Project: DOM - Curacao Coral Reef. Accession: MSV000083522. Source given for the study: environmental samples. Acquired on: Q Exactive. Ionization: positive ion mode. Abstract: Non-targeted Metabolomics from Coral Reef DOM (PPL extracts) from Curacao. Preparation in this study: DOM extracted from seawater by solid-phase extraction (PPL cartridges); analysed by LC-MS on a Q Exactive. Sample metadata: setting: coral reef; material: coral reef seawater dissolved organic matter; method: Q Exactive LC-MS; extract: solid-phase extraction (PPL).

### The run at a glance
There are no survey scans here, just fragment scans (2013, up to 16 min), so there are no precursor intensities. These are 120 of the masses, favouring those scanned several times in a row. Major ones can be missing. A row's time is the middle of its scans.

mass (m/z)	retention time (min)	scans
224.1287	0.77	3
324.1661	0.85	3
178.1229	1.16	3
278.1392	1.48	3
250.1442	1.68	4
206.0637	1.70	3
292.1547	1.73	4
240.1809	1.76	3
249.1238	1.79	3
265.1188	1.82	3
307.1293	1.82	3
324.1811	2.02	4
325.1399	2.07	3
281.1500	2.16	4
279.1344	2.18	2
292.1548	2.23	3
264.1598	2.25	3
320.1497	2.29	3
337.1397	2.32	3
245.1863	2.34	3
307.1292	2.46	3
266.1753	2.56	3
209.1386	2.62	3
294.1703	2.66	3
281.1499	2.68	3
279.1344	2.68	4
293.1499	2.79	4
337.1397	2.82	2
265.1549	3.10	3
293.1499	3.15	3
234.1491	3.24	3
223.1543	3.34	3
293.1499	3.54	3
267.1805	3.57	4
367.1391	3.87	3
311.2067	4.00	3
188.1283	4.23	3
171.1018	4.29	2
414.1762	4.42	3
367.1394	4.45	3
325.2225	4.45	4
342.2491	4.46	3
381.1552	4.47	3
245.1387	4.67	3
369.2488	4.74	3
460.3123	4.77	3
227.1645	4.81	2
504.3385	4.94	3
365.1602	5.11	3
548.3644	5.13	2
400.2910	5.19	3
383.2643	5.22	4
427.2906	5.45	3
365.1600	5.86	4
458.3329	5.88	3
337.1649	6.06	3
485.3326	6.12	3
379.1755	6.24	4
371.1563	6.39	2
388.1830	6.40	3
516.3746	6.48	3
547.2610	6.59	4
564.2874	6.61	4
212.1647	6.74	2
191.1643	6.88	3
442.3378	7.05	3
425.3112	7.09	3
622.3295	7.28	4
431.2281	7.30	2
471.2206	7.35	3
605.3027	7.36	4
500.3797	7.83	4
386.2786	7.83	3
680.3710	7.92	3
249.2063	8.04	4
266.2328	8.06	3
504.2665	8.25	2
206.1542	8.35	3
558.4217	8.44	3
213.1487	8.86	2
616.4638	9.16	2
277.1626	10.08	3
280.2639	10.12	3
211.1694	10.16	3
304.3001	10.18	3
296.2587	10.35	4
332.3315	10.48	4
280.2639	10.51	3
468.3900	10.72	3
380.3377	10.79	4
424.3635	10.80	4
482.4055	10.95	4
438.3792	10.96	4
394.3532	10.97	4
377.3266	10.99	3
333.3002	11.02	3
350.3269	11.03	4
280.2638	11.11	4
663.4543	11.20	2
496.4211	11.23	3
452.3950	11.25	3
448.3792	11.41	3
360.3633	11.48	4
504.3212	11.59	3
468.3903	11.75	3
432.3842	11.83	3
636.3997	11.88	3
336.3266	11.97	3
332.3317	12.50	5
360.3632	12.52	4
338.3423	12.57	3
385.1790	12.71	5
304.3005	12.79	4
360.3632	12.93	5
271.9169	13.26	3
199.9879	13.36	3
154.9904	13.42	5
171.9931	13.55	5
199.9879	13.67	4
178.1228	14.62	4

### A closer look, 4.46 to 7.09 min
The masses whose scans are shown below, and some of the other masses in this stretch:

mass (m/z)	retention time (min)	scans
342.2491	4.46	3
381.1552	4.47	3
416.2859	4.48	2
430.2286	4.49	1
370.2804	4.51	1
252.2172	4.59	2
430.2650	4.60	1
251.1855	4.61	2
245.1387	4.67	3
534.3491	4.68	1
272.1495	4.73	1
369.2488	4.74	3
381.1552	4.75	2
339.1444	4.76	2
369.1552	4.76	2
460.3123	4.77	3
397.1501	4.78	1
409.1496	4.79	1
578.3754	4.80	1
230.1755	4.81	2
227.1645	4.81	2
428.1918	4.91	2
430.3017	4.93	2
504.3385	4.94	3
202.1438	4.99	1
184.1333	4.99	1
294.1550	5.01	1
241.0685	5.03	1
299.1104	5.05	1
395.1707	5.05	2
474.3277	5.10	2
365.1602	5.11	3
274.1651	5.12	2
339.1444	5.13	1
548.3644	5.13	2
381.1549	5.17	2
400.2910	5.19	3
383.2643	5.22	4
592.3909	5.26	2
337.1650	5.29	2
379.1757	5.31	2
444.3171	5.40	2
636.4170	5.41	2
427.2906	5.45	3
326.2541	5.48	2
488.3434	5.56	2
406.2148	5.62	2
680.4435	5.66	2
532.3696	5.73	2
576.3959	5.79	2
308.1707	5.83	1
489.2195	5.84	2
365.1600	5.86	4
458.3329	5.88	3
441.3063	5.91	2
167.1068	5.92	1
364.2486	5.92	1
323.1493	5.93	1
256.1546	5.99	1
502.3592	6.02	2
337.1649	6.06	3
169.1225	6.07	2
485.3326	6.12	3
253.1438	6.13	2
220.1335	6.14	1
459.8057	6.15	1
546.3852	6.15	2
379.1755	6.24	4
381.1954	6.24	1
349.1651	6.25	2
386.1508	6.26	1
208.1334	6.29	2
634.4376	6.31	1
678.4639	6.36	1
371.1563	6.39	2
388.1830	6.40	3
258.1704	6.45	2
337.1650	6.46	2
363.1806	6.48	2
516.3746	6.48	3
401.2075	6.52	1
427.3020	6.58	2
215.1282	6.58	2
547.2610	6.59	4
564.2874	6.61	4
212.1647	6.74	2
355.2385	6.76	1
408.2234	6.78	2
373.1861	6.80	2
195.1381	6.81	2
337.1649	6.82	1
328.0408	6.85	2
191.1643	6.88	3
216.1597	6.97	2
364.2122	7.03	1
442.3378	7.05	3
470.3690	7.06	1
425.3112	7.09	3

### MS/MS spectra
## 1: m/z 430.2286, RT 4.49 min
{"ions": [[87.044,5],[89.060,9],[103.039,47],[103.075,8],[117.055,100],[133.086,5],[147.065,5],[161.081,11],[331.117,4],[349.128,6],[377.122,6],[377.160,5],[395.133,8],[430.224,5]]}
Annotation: Likely formula C17H32O11 ([M+NH4]+, ion C17H36NO11+). (p = 0.99).
Structure candidates for C17H32O11 [M+NH4]+, most likely first: COC(=O)COCCOCCOCCOCCOCCOCCOCC(=O)O: 0.44; other: 0.56
Peak formulas, by exact mass: 430.224: C17H36NO11+ precursor; 161.081: C7H13O4+; 147.065: C6H11O4+; 133.086: C6H13O3+; 117.055: C5H9O3+; 103.075: C5H11O2+; 103.039: C4H7O3+; 89.060: C4H9O2+; 87.044: C4H7O2+

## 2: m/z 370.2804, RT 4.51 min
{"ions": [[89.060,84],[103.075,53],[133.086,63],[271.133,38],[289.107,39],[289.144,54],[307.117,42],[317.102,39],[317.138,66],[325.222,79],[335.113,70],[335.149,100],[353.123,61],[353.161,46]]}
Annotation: Ion formula C17H40NO7+; adduct and structure open. A better scan would help confirm this. Some main peaks are unassigned, so the spectrum may be mixed.

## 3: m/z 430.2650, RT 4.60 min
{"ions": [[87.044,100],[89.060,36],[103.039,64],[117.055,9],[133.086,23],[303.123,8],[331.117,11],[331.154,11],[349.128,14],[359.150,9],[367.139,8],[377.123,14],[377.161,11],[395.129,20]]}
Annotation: Likely formula C18H36O10 ([M+NH4]+, ion C18H40NO10+). (p = 0.98).
Peak formulas, by exact mass: 133.086: C6H13O3+; 117.055: C5H9O3+; 103.039: C4H7O3+; 89.060: C4H9O2+; 87.044: C4H7O2+

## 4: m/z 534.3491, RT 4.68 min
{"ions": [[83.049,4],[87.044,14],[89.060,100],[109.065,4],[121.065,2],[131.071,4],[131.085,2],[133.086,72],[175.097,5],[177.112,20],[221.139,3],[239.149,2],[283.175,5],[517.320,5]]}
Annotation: Likely formula C23H48O12 ([M+NH4]+, ion C23H52NO12+). (p = 0.97).
Peak formulas, by exact mass: 283.175: C12H27O7+; 177.112: C8H17O4+; 175.097: C8H15O4+; 133.086: C6H13O3+; 131.071: C6H11O3+; 89.060: C4H9O2+; 87.044: C4H7O2+; 83.049: C5H7O+

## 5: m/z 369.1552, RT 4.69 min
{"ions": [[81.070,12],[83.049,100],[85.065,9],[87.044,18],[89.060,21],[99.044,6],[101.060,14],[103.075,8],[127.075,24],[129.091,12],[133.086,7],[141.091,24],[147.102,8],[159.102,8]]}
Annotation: Tentative composition C18H25O8+. (p = 0.72).
Peak formulas, by exact mass: 159.102: C8H15O3+; 147.102: C7H15O3+; 141.091: C8H13O2+; 133.086: C6H13O3+; 129.091: C7H13O2+; 127.075: C7H11O2+; 103.075: C5H11O2+; 101.060: C5H9O2+; 99.044: C5H7O2+; 89.060: C4H9O2+; 87.044: C4H7O2+; 85.065: C5H9O+; 83.049: C5H7O+; 81.070: C6H9+

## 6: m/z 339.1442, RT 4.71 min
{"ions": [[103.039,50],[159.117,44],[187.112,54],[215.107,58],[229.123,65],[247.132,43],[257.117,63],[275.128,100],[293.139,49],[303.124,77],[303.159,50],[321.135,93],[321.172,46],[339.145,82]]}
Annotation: Likely formula C17H22O7 ([M+H]+, ion C17H23O7+). (p = 0.92).
Peak formulas, by exact mass: 339.145: C17H23O7+ precursor; 303.124: C17H19O5+ loss of 2 H2O; 293.139: C16H21O5+ loss of CH2O2; 275.128: C16H19O4+ loss of CH2O2 + H2O; 257.117: C16H17O3+; 247.132: C15H19O3+ loss of C2H4O4; 229.123: C15H17O2+ loss of C2H6O5; 215.107: C14H15O2+ loss of C3H8O5; 187.112: C13H15O+ loss of C4H8O6; 159.117: C12H15+ loss of C5H8O7; 103.039: C4H7O3+

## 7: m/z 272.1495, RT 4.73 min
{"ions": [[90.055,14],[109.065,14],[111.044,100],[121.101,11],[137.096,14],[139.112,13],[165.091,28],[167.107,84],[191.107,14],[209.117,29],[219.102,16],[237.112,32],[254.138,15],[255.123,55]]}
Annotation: Ion formula C13H22NO5+; adduct and structure open. (p = 1.00).
Peak formulas, by exact mass: 255.123: C13H19O5+ loss of NH3; 254.138: C13H20NO4+ loss of H2O; 237.112: C13H17O4+ loss of H2O + NH3; 219.102: C13H15O3+ loss of 2 H2O + NH3; 209.117: C12H17O3+ loss of CH5NO2; 191.107: C12H15O2+; 167.107: C10H15O2+ loss of C3H7NO3; 165.091: C10H13O2+ loss of C3H9NO3; 139.112: C9H15O+ loss of C4H7NO4; 137.096: C9H13O+ loss of C4H9NO4; 121.101: C9H13+ loss of C4H9NO5; 111.044: C6H7O2+ loss of C7H15NO3; 109.065: C7H9O+ loss of C6H13NO4

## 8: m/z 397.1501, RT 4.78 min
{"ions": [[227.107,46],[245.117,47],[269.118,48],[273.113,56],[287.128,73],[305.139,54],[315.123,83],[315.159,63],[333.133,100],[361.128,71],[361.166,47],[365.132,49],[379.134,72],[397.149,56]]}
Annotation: Likely formula C19H24O9 ([M+H]+, ion C19H25O9+). (p = 0.93).
Peak formulas, by exact mass: 397.149: C19H25O9+ precursor; 361.128: C19H21O7+ loss of 2 H2O; 333.133: C18H21O6+ loss of CH2O2 + H2O; 315.123: C18H19O5+; 305.139: C17H21O5+ loss of C2H4O4; 287.128: C17H19O4+ loss of C2H6O5; 273.113: C16H17O4+ loss of C3H8O5; 269.118: C17H17O3+; 245.117: C15H17O3+ loss of C4H8O6; 227.107: C15H15O2+ loss of C4H10O7

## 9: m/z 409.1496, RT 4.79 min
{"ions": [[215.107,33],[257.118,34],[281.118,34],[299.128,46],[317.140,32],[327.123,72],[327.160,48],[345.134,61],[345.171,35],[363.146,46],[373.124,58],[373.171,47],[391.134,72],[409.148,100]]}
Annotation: Tentatively Eurycomanone, C=C1C(O)C2(O)OCC34C(CC5C(C)=CC(=O)C(O)C5(C)C23)OC(=O)C(O)C14O or a related isomer (C20H24O9, [M+H]+). (p = 0.54).
Structure candidates for C20H24O9 [M+H]+, most likely first: Eurycomanone, C=C1C(O)C2(O)OCC34C(CC5C(C)=CC(=O)C(O)C5(C)C23)OC(=O)C(O)C14O: 0.09; CC1C(=O)OC2C(O)C34C5CC(C(C)(C)C)C36CC(=O)OC6OC4(C(=O)O5)C12O: 0.09; CC1=CC(=O)C(O)C2(C)C1CC1OC(=O)C(O)C3(O)C(C)C4(O)C(=O)OCC13C42: 0.07; other: 0.75
Peak formulas, by exact mass: 409.148: C20H25O9+ precursor; 345.134: C19H21O6+ loss of CH2O2 + H2O; 327.123: C19H19O5+; 299.128: C18H19O4+ loss of C2H6O5; 281.118: C18H17O3+; 257.118: C16H17O3+ loss of C4H8O6; 215.107: C14H15O2+ loss of C6H10O7

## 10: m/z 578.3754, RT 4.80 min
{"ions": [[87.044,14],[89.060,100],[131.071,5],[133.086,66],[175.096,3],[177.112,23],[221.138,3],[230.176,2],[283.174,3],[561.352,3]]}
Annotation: Likely formula C25H52O13 ([M+NH4]+, ion C25H56NO13+). (p = 1.00).
Peak formulas, by exact mass: 177.112: C8H17O4+; 133.086: C6H13O3+; 131.071: C6H11O3+; 89.060: C4H9O2+; 87.044: C4H7O2+

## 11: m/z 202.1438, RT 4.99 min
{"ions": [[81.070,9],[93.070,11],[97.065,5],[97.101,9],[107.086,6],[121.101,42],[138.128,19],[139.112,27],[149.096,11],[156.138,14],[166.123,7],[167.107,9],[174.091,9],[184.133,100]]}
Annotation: [M+H]+ of C10H19NO3; best candidate, uncertain: 10-amino-10-oxodecanoic acid, NC(=O)CCCCCCCCC(=O)O. (p = 0.62).
Structure candidates for C10H19NO3 [M+H]+, most likely first: 10-amino-10-oxodecanoic acid, NC(=O)CCCCCCCCC(=O)O: 0.62; 8-amino-3,6-dimethyl-8-oxooctanoic acid, CC(CCC(C)CC(=O)O)CC(N)=O: 0.08; other: 0.30
Peak formulas, by exact mass: 184.133: C10H18NO2+ loss of H2O; 167.107: C10H15O2+ loss of H2O + NH3; 166.123: C10H16NO+ loss of 2 H2O; 156.138: C9H18NO+ loss of CH2O2; 149.096: C10H13O+ loss of 2 H2O + NH3; 139.112: C9H15O+ loss of CH5NO2; 138.128: C9H16N+ loss of CH2O2 + H2O; 121.101: C9H13+; 107.086: C8H11+; 97.101: C7H13+ loss of C3H7NO3; 97.065: C6H9O+ loss of C4H11NO2; 93.070: C7H9+; 81.070: C6H9+ loss of C4H11NO3

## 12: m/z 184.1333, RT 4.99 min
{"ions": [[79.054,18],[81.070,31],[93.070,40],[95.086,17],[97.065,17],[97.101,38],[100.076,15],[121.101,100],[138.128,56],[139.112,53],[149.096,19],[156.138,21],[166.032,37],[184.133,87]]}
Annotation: Appears at about the same time as scan 11, and the two masses fit one molecule, C10H19NO3, as [M+H]+ there and [M+H-H2O]+ here. So this ion is probably C10H18NO2+.
Peak formulas, by exact mass: 184.133: C10H18NO2+ precursor; 156.138: C9H18NO+ loss of CO; 149.096: C10H13O+ loss of H2O + NH3; 139.112: C9H15O+ loss of CH3NO; 138.128: C9H16N+ loss of CH2O2; 121.101: C9H13+ loss of CH5NO2; 100.076: C5H10NO+ loss of C5H8O; 97.101: C7H13+ loss of C3H5NO2; 97.065: C6H9O+ loss of C4H9NO; 95.086: C7H11+ loss of C3H7NO2; 93.070: C7H9+ loss of C3H9NO2; 81.070: C6H9+ loss of C4H9NO2; 79.054: C6H7+ loss of C4H11NO2

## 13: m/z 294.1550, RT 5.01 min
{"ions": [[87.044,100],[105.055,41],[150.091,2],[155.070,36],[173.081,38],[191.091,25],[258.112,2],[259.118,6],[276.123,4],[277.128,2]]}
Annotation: [M+NH4]+ of C12H20O7; best candidate, uncertain: 3R-[3R-(3R-Hydroxybutyryloxy)-butyryloxy)buteric acid, CC(O)CC(=O)OC(C)CC(=O)OC(C)CC(=O)O. (p = 0.70). Likely class: Carboxylic acids and derivatives.
Structure candidates for C12H20O7 [M+NH4]+, most likely first: 3R-[3R-(3R-Hydroxybutyryloxy)-butyryloxy)buteric acid, CC(O)CC(=O)OC(C)CC(=O)OC(C)CC(=O)O: 0.70; other: 0.30
Peak formulas, by exact mass: 259.118: C12H19O6+ loss of H2O + NH3; 191.091: C8H15O5+ loss of C4H9NO2; 173.081: C8H13O4+ loss of C4H11NO3; 155.070: C8H11O3+; 105.055: C4H9O3+ loss of C8H15NO4; 87.044: C4H7O2+

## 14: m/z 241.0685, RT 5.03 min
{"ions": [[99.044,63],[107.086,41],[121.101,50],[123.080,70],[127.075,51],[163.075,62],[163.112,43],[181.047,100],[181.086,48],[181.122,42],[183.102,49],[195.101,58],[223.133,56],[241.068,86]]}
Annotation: Likely formula C9H14O6 ([M+Na]+, ion C9H14NaO6+). (p = 0.99).
Structure candidates for C9H14O6 [M+Na]+, most likely first: triacetin, CC(=O)OCC(COC(C)=O)OC(C)=O: 0.20; 1,1-diacetyloxypropan-2-yl acetate, CC(=O)OC(C)C(OC(C)=O)OC(C)=O: 0.08; other: 0.72
Peak formulas, by exact mass: 241.068: C9H14NaO6+ precursor; 181.047: C7H10NaO4+ loss of C2H4O2; 127.075: C7H11O2+ loss of C2H3NaO4; 123.080: C8H11O+ loss of CH3NaO5; 99.044: C5H7O2+ loss of C4H7NaO4

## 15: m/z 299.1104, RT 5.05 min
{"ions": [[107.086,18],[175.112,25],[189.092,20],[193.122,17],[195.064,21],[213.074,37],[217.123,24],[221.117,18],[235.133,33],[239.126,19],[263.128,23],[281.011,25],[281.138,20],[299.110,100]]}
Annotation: Elutes with scan 13, and the two masses fit one molecule, C12H20O7, as [M+NH4]+ there and [M+Na]+ here. That would make the ion C12H20NaO7+.
Structure candidates for C12H20O7 [M+Na]+, most likely first: 3R-[3R-(3R-Hydroxybutyryloxy)-butyryloxy)buteric acid, CC(O)CC(=O)OC(C)CC(=O)OC(C)CC(=O)O: 0.21; other: 0.79
Peak formulas, by exact mass: 299.110: C12H20NaO7+ precursor; 213.074: C8H14NaO5+ loss of C4H6O2; 195.064: C8H12NaO4+ loss of C4H8O3; 107.086: C8H11+ loss of C4H9NaO7

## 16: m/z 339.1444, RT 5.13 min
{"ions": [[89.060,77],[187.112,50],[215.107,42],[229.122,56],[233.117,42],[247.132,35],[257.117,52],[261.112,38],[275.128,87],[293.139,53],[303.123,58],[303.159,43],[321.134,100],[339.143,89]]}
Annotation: Ion formula C17H23O7+; adduct and structure open. (p = 1.00).
Peak formulas, by exact mass: 339.143: C17H23O7+ precursor; 321.134: C17H21O6+ loss of H2O; 303.123: C17H19O5+ loss of 2 H2O; 293.139: C16H21O5+ loss of CH2O2; 275.128: C16H19O4+ loss of CH2O2 + H2O; 261.112: C15H17O4+ loss of C2H6O3; 257.117: C16H17O3+; 247.132: C15H19O3+ loss of C2H4O4; 233.117: C14H17O3+ loss of C3H6O4; 229.122: C15H17O2+ loss of C2H6O5; 215.107: C14H15O2+ loss of C3H8O5; 187.112: C13H15O+ loss of C4H8O6; 89.060: C4H9O2+

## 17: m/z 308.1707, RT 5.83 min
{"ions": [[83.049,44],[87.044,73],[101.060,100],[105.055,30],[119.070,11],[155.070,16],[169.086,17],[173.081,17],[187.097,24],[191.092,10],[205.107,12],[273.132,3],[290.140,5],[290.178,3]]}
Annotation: Likely formula C13H22O7 ([M+NH4]+, ion C13H26NO7+). (p = 0.99).
Structure candidates for C13H22O7 [M+NH4]+, most likely first: COC(=O)CC(C)OC(=O)CC(C)OC(=O)CC(C)O: 0.13; 3-[3-(4-hydroxybutanoyloxy)pentanoyloxy]butanoic acid, CCC(CC(=O)OC(C)CC(=O)O)OC(=O)CCCO: 0.04; other: 0.83
Peak formulas, by exact mass: 205.107: C9H17O5+ loss of C4H9NO2; 191.092: C8H15O5+ loss of C5H11NO2; 187.097: C9H15O4+ loss of C4H11NO3; 173.081: C8H13O4+ loss of C5H13NO3; 169.086: C9H13O3+; 155.070: C8H11O3+; 119.070: C5H11O3+ loss of C8H15NO4; 105.055: C4H9O3+; 101.060: C5H9O2+; 87.044: C4H7O2+; 83.049: C5H7O+

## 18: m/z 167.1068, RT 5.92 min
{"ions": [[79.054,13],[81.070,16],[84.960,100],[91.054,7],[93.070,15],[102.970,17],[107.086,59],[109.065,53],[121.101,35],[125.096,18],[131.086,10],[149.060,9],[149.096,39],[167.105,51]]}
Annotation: Likely formula C10H14O2 ([M+H]+, ion C10H15O2+). (p = 0.83).
Peak formulas, by exact mass: 167.105: C10H15O2+ precursor; 149.096: C10H13O+ loss of H2O; 131.086: C10H11+ loss of 2 H2O; 125.096: C8H13O+ loss of C2H2O; 121.101: C9H13+ loss of CH2O2; 109.065: C7H9O+ loss of C3H6O; 107.086: C8H11+ loss of C2H4O2; 93.070: C7H9+ loss of C3H6O2; 91.054: C7H7+ loss of C3H8O2; 81.070: C6H9+ loss of C4H6O2; 79.054: C6H7+ loss of C4H8O2

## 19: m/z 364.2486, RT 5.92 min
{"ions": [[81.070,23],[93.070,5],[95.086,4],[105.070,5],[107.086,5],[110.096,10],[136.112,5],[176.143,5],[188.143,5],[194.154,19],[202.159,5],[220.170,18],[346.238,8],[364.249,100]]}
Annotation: Ion formula C21H34NO4+; adduct and structure open. (p = 0.99).
Peak formulas, by exact mass: 364.249: C21H34NO4+ precursor; 346.238: C21H32NO3+ loss of H2O; 220.170: C14H22NO+ loss of C7H12O3; 202.159: C14H20N+ loss of C7H14O4; 194.154: C12H20NO+ loss of C9H14O3; 188.143: C13H18N+ loss of C8H16O4; 176.143: C12H18N+ loss of C9H16O4; 136.112: C9H14N+; 110.096: C7H12N+; 107.086: C8H11+; 105.070: C8H9+; 95.086: C7H11+; 93.070: C7H9+; 81.070: C6H9+

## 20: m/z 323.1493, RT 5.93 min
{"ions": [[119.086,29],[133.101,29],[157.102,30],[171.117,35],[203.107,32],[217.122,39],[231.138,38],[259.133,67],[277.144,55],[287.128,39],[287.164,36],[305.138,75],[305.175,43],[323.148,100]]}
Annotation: Likely formula C17H22O6 ([M+H]+, ion C17H23O6+). (p = 0.90).
Peak formulas, by exact mass: 323.148: C17H23O6+ precursor; 305.138: C17H21O5+ loss of H2O; 287.128: C17H19O4+ loss of 2 H2O; 277.144: C16H21O4+ loss of CH2O2; 259.133: C16H19O3+ loss of CH2O2 + H2O; 231.138: C15H19O2+ loss of C2H4O4; 217.122: C14H17O2+ loss of C3H6O4; 203.107: C13H15O2+ loss of C4H8O4; 171.117: C13H15+ loss of C4H8O6; 157.102: C12H13+ loss of C5H10O6; 133.101: C10H13+ loss of C7H10O6; 119.086: C9H11+

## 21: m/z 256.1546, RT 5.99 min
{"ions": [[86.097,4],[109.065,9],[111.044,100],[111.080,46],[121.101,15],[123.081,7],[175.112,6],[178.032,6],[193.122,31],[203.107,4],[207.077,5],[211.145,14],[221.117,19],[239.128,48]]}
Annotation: Ion formula C13H22NO4+; adduct and structure open. (p = 1.00).
Peak formulas, by exact mass: 239.128: C13H19O4+ loss of NH3; 221.117: C13H17O3+ loss of H2O + NH3; 193.122: C12H17O2+ loss of CH5NO2; 175.112: C12H15O+; 123.081: C8H11O+ loss of C5H11NO3; 121.101: C9H13+ loss of C4H9NO4; 111.080: C7H11O+ loss of C6H11NO3; 111.044: C6H7O2+ loss of C7H15NO2; 109.065: C7H9O+ loss of C6H13NO3

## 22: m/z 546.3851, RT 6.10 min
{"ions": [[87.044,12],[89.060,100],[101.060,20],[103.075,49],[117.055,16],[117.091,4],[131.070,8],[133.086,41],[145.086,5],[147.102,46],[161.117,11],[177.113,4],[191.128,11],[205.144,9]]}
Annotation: Likely formula C25H52O11 ([M+NH4]+, ion C25H56NO11+). (p = 0.97).
Peak formulas, by exact mass: 205.144: C10H21O4+; 191.128: C9H19O4+; 177.113: C8H17O4+; 161.117: C8H17O3+; 147.102: C7H15O3+; 145.086: C7H13O3+; 133.086: C6H13O3+; 131.070: C6H11O3+; 117.091: C6H13O2+; 117.055: C5H9O3+; 103.075: C5H11O2+; 101.060: C5H9O2+; 89.060: C4H9O2+; 87.044: C4H7O2+

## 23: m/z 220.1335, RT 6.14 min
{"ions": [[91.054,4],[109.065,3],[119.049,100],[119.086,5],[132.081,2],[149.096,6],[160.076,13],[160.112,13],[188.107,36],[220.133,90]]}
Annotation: Ion formula C13H18NO2+; adduct and structure open. (p = 1.00).
Peak formulas, by exact mass: 220.133: C13H18NO2+ precursor; 188.107: C12H14NO+ loss of CH4O; 160.112: C11H14N+ loss of C2H4O2; 160.076: C10H10NO+ loss of C3H8O; 149.096: C10H13O+ loss of C3H5NO; 119.086: C9H11+ loss of C4H7NO2; 119.049: C8H7O+ loss of C5H11NO; 91.054: C7H7+ loss of C6H11NO2

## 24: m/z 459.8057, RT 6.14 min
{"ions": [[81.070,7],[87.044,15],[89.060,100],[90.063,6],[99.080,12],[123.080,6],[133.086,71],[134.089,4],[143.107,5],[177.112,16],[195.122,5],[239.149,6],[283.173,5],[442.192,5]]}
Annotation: Low-mass fragments fit 133.086 C6H13O3+, 123.080 C8H11O+, 99.080 C6H11O+, 89.060 C4H9O2+, 87.044 C4H7O2+, 81.070 C6H9+. Commonly read as 133.086 (polyethylene glycol unit), 89.060 (polyethylene glycol unit), though other structures fit.

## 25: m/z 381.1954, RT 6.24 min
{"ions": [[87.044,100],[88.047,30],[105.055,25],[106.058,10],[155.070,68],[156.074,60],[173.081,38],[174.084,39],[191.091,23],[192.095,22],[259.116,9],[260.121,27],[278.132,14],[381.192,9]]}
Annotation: [M+NH4]+ of C16H26O9; best candidate, uncertain: CC(O)CC(=O)OC(C)CC(=O)OC(C)CC(=O)OC(C)CC(=O)O. What was isolated is the M+1 isotope of that ion. (p = 0.61)

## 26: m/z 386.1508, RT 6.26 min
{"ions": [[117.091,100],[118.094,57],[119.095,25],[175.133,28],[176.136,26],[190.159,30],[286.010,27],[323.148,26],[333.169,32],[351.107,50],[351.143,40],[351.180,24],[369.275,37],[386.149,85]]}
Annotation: Low-mass fragments fit 117.091 C6H13O2+.

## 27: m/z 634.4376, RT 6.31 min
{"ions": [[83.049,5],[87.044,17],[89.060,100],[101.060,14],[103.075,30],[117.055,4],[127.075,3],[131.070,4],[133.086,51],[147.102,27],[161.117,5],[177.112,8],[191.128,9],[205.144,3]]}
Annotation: Likely formula C29H60O13 ([M+NH4]+, ion C29H64NO13+). (p = 0.96).
Peak formulas, by exact mass: 191.128: C9H19O4+; 177.112: C8H17O4+; 161.117: C8H17O3+; 147.102: C7H15O3+; 133.086: C6H13O3+; 103.075: C5H11O2+; 101.060: C5H9O2+; 89.060: C4H9O2+; 87.044: C4H7O2+; 83.049: C5H7O+

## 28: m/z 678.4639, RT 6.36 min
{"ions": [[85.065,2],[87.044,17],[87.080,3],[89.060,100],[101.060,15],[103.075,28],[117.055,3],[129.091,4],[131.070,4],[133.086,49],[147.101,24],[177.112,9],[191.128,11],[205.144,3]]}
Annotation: Likely formula C31H64O14 ([M+NH4]+, ion C31H68NO14+). (p = 0.92). Likely class: Organooxygen compounds.
Peak formulas, by exact mass: 191.128: C9H19O4+; 177.112: C8H17O4+; 147.101: C7H15O3+; 133.086: C6H13O3+; 103.075: C5H11O2+; 101.060: C5H9O2+; 89.060: C4H9O2+; 87.044: C4H7O2+

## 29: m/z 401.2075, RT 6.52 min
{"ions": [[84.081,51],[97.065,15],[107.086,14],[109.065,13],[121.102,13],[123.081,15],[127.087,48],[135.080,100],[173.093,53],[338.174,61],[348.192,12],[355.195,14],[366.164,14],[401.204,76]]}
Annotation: Low-mass fragments fit 173.093 C7H13N2O3+, 135.080 C9H11O+, 127.087 C6H11N2O+, 123.081 C8H11O+, 121.102 C9H13+, 109.065 C7H9O+, 107.086 C8H11+, 97.065 C6H9O+, 84.081 C5H10N+. Commonly read as 84.081 (lysine or pipecolate immonium), though other structures fit.

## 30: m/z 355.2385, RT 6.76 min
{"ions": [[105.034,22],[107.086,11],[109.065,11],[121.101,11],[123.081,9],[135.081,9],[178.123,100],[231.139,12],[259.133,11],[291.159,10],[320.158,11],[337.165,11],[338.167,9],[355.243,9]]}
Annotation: Tentative composition C22H31N2O2+. (p = 0.52).
Peak formulas, by exact mass: 231.139: C15H19O2+ loss of C7H12N2; 178.123: C11H16NO+ loss of C11H15NO; 135.081: C9H11O+; 123.081: C8H11O+; 121.101: C9H13+; 109.065: C7H9O+; 107.086: C8H11+; 105.034: C7H5O+

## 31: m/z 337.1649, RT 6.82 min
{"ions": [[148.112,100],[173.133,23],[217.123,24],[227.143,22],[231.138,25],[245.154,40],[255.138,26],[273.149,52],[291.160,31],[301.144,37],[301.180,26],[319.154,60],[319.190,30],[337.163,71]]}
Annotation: Likely formula C18H24O6 ([M+H]+, ion C18H25O6+). (p = 0.96).
Peak formulas, by exact mass: 337.163: C18H25O6+ precursor; 319.154: C18H23O5+ loss of H2O; 301.144: C18H21O4+ loss of 2 H2O; 291.160: C17H23O4+ loss of CH2O2; 273.149: C17H21O3+ loss of CH2O2 + H2O; 255.138: C17H19O2+; 245.154: C16H21O2+ loss of C2H4O4; 231.138: C15H19O2+ loss of C3H6O4; 227.143: C16H19O+ loss of C2H6O5; 217.123: C14H17O2+ loss of C4H8O4; 173.133: C13H17+ loss of C5H8O6

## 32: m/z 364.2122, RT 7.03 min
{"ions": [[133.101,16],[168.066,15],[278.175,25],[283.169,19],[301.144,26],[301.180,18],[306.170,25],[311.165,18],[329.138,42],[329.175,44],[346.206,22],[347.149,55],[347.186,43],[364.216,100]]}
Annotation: Losses from the precursor: NH3 to 347.186, H2O + NH3 to 329.175. Low-mass fragments fit 168.066 C8H10NO3+, 133.101 C10H13+.

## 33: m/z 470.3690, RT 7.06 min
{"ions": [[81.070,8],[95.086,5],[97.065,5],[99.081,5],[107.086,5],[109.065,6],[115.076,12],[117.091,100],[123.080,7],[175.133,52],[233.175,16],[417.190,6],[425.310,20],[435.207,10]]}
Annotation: Losses from the precursor: C2H7N to 425.310. Low-mass fragments fit 123.080 C8H11O+, 117.091 C6H13O2+, 115.076 C6H11O2+, 109.065 C7H9O+, 95.086 C7H11+, 81.070 C6H9+.

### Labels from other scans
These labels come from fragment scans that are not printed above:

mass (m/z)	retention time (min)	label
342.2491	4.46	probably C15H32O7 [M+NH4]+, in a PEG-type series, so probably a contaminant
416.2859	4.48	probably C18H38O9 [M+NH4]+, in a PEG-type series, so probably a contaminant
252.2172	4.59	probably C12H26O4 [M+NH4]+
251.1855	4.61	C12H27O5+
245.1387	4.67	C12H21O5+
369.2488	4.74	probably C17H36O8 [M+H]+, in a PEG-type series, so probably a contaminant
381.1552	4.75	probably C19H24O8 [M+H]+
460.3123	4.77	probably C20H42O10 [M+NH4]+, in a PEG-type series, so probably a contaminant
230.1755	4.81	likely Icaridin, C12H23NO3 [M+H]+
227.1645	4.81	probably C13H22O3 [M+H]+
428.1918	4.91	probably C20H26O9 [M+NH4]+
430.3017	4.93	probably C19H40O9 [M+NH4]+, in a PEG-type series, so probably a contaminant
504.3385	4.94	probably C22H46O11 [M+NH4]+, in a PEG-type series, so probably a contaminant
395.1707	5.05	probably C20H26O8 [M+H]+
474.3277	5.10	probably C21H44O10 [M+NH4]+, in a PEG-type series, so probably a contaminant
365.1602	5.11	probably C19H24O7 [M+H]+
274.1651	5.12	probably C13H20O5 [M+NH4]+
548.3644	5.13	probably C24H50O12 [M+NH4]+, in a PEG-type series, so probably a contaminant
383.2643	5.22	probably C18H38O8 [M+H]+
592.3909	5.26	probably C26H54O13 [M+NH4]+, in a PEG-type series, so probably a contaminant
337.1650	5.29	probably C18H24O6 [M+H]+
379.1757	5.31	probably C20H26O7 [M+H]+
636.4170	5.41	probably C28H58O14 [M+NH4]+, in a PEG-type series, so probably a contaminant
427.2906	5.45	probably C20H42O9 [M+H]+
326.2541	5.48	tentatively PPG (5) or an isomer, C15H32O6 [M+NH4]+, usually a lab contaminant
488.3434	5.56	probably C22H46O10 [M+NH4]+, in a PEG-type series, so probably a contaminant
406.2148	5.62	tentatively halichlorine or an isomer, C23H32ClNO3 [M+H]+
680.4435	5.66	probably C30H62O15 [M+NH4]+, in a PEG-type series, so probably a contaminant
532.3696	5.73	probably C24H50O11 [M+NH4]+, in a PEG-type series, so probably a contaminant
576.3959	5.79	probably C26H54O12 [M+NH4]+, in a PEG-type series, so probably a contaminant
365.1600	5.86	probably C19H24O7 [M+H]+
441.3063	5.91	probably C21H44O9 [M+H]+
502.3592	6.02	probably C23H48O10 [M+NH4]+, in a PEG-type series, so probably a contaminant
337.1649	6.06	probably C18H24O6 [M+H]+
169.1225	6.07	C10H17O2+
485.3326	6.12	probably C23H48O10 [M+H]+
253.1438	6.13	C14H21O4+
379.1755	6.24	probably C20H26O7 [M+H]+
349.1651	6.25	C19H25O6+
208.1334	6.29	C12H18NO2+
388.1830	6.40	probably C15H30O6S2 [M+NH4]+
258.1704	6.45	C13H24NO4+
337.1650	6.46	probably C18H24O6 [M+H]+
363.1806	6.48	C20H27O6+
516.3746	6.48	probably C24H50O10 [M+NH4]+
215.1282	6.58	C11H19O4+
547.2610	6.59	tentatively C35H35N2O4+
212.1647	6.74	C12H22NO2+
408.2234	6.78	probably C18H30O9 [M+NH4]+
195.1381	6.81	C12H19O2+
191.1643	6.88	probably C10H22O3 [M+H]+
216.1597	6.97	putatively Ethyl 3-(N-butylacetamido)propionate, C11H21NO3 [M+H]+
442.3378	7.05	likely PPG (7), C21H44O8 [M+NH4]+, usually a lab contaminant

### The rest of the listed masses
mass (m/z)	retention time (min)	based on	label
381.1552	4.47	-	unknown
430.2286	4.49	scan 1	probably C17H32O11 [M+NH4]+
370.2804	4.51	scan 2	probably C17H40NO7+ (the spectrum may be mixed)
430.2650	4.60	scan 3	probably C18H36O10 [M+NH4]+
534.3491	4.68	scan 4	probably C23H48O12 [M+NH4]+, in a PEG-type series, so probably a contaminant
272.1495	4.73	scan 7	C13H22NO5+
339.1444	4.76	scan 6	probably C17H22O7 [M+H]+
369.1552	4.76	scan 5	tentatively C18H25O8+
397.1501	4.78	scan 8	probably C19H24O9 [M+H]+
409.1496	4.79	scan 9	tentatively Eurycomanone or an isomer, C20H24O9 [M+H]+
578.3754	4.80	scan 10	probably C25H52O13 [M+NH4]+, in a PEG-type series, so probably a contaminant
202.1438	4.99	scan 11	tentatively 10-amino-10-oxodecanoic acid, C10H19NO3 [M+H]+
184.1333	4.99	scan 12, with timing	probably [M+H-H2O]+ of the molecule that gives 202.1438 (tentatively 10-amino-10-oxodecanoic acid)
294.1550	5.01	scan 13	tentatively 3R-[3R-(3R-Hydroxybutyryloxy)-butyryloxy)buteric acid, C12H20O7 [M+NH4]+
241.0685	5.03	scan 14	probably C9H14O6 [M+Na]+
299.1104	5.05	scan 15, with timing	probably [M+Na]+ of the molecule that gives 294.1550 (C12H20O7)
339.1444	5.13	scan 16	C17H23O7+
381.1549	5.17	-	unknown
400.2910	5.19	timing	probably [M+NH4]+ of the molecule that gives 383.2643 (C18H38O8)
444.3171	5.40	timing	probably [M+NH4]+ of the molecule that gives 427.2906 (C20H42O9)
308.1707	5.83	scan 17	probably C13H22O7 [M+NH4]+
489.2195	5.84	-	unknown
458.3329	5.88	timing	probably [M+NH4]+ of the molecule that gives 441.3063 (C21H44O9)
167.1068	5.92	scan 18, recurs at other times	probably C10H14O2 [M+H]+ (perhaps background, or a peak's tail)
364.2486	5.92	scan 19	C21H34NO4+
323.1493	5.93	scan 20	probably C17H22O6 [M+H]+
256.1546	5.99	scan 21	C13H22NO4+
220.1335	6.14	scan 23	C13H18NO2+
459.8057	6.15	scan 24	unknown
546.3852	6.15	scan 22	probably C25H52O11 [M+NH4]+, in a PEG-type series, so probably a contaminant
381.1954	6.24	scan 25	perhaps an isotope peak of C16H30NO9+
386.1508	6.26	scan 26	unknown
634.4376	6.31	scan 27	probably C29H60O13 [M+NH4]+, in a PEG-type series, so probably a contaminant
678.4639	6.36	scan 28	probably C31H64O14 [M+NH4]+, in a PEG-type series, so probably a contaminant
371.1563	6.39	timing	probably [M+H]+ of the molecule that gives 388.1830 (C15H30O6S2)
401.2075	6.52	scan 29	unknown
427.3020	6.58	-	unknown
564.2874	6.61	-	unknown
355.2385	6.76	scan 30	tentatively C22H31N2O2+
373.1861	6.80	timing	probably [M+H-H2O]+ of the molecule that gives 408.2234 (C18H30O9)
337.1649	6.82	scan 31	probably C18H24O6 [M+H]+
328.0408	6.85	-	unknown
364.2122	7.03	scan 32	unknown
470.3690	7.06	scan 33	unknown
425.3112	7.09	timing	probably [M+H]+ of the molecule that gives 442.3378 (likely PPG (7)), usually a lab contaminant

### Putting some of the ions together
- At 4.99 min, 2 masses probably come from one molecule, tentatively 10-amino-10-oxodecanoic acid (C10H19NO3): 202.1438 [M+H]+ and 184.1333 [M+H-H2O]+.
- At 5.01 min, 2 masses probably come from one molecule, tentatively 3R-[3R-(3R-Hydroxybutyryloxy)-butyryloxy)buteric acid (C12H20O7): 294.1550 [M+NH4]+ and 299.1104 [M+Na]+.
- At 5.22 min, 2 masses probably come from one molecule, C18H38O8: 383.2643 [M+H]+ and 400.2910 [M+NH4]+.
- At 5.45 min, 2 masses probably come from one molecule, C20H42O9: 427.2906 [M+H]+ and 444.3171 [M+NH4]+.
- At 5.91 min, 2 masses probably come from one molecule, C21H44O9: 441.3063 [M+H]+ and 458.3329 [M+NH4]+.
- At 6.40 min, 2 masses probably come from one molecule, C15H30O6S2: 388.1830 [M+NH4]+ and 371.1563 [M+H]+.
- At 6.78 min, 2 masses probably come from one molecule, C18H30O9: 408.2234 [M+NH4]+ and 373.1861 [M+H-H2O]+.
- At 7.05 min, 2 masses probably come from one molecule, likely PPG (7) (C21H44O8), usually a lab contaminant: 442.3378 [M+NH4]+ and 425.3112 [M+H]+.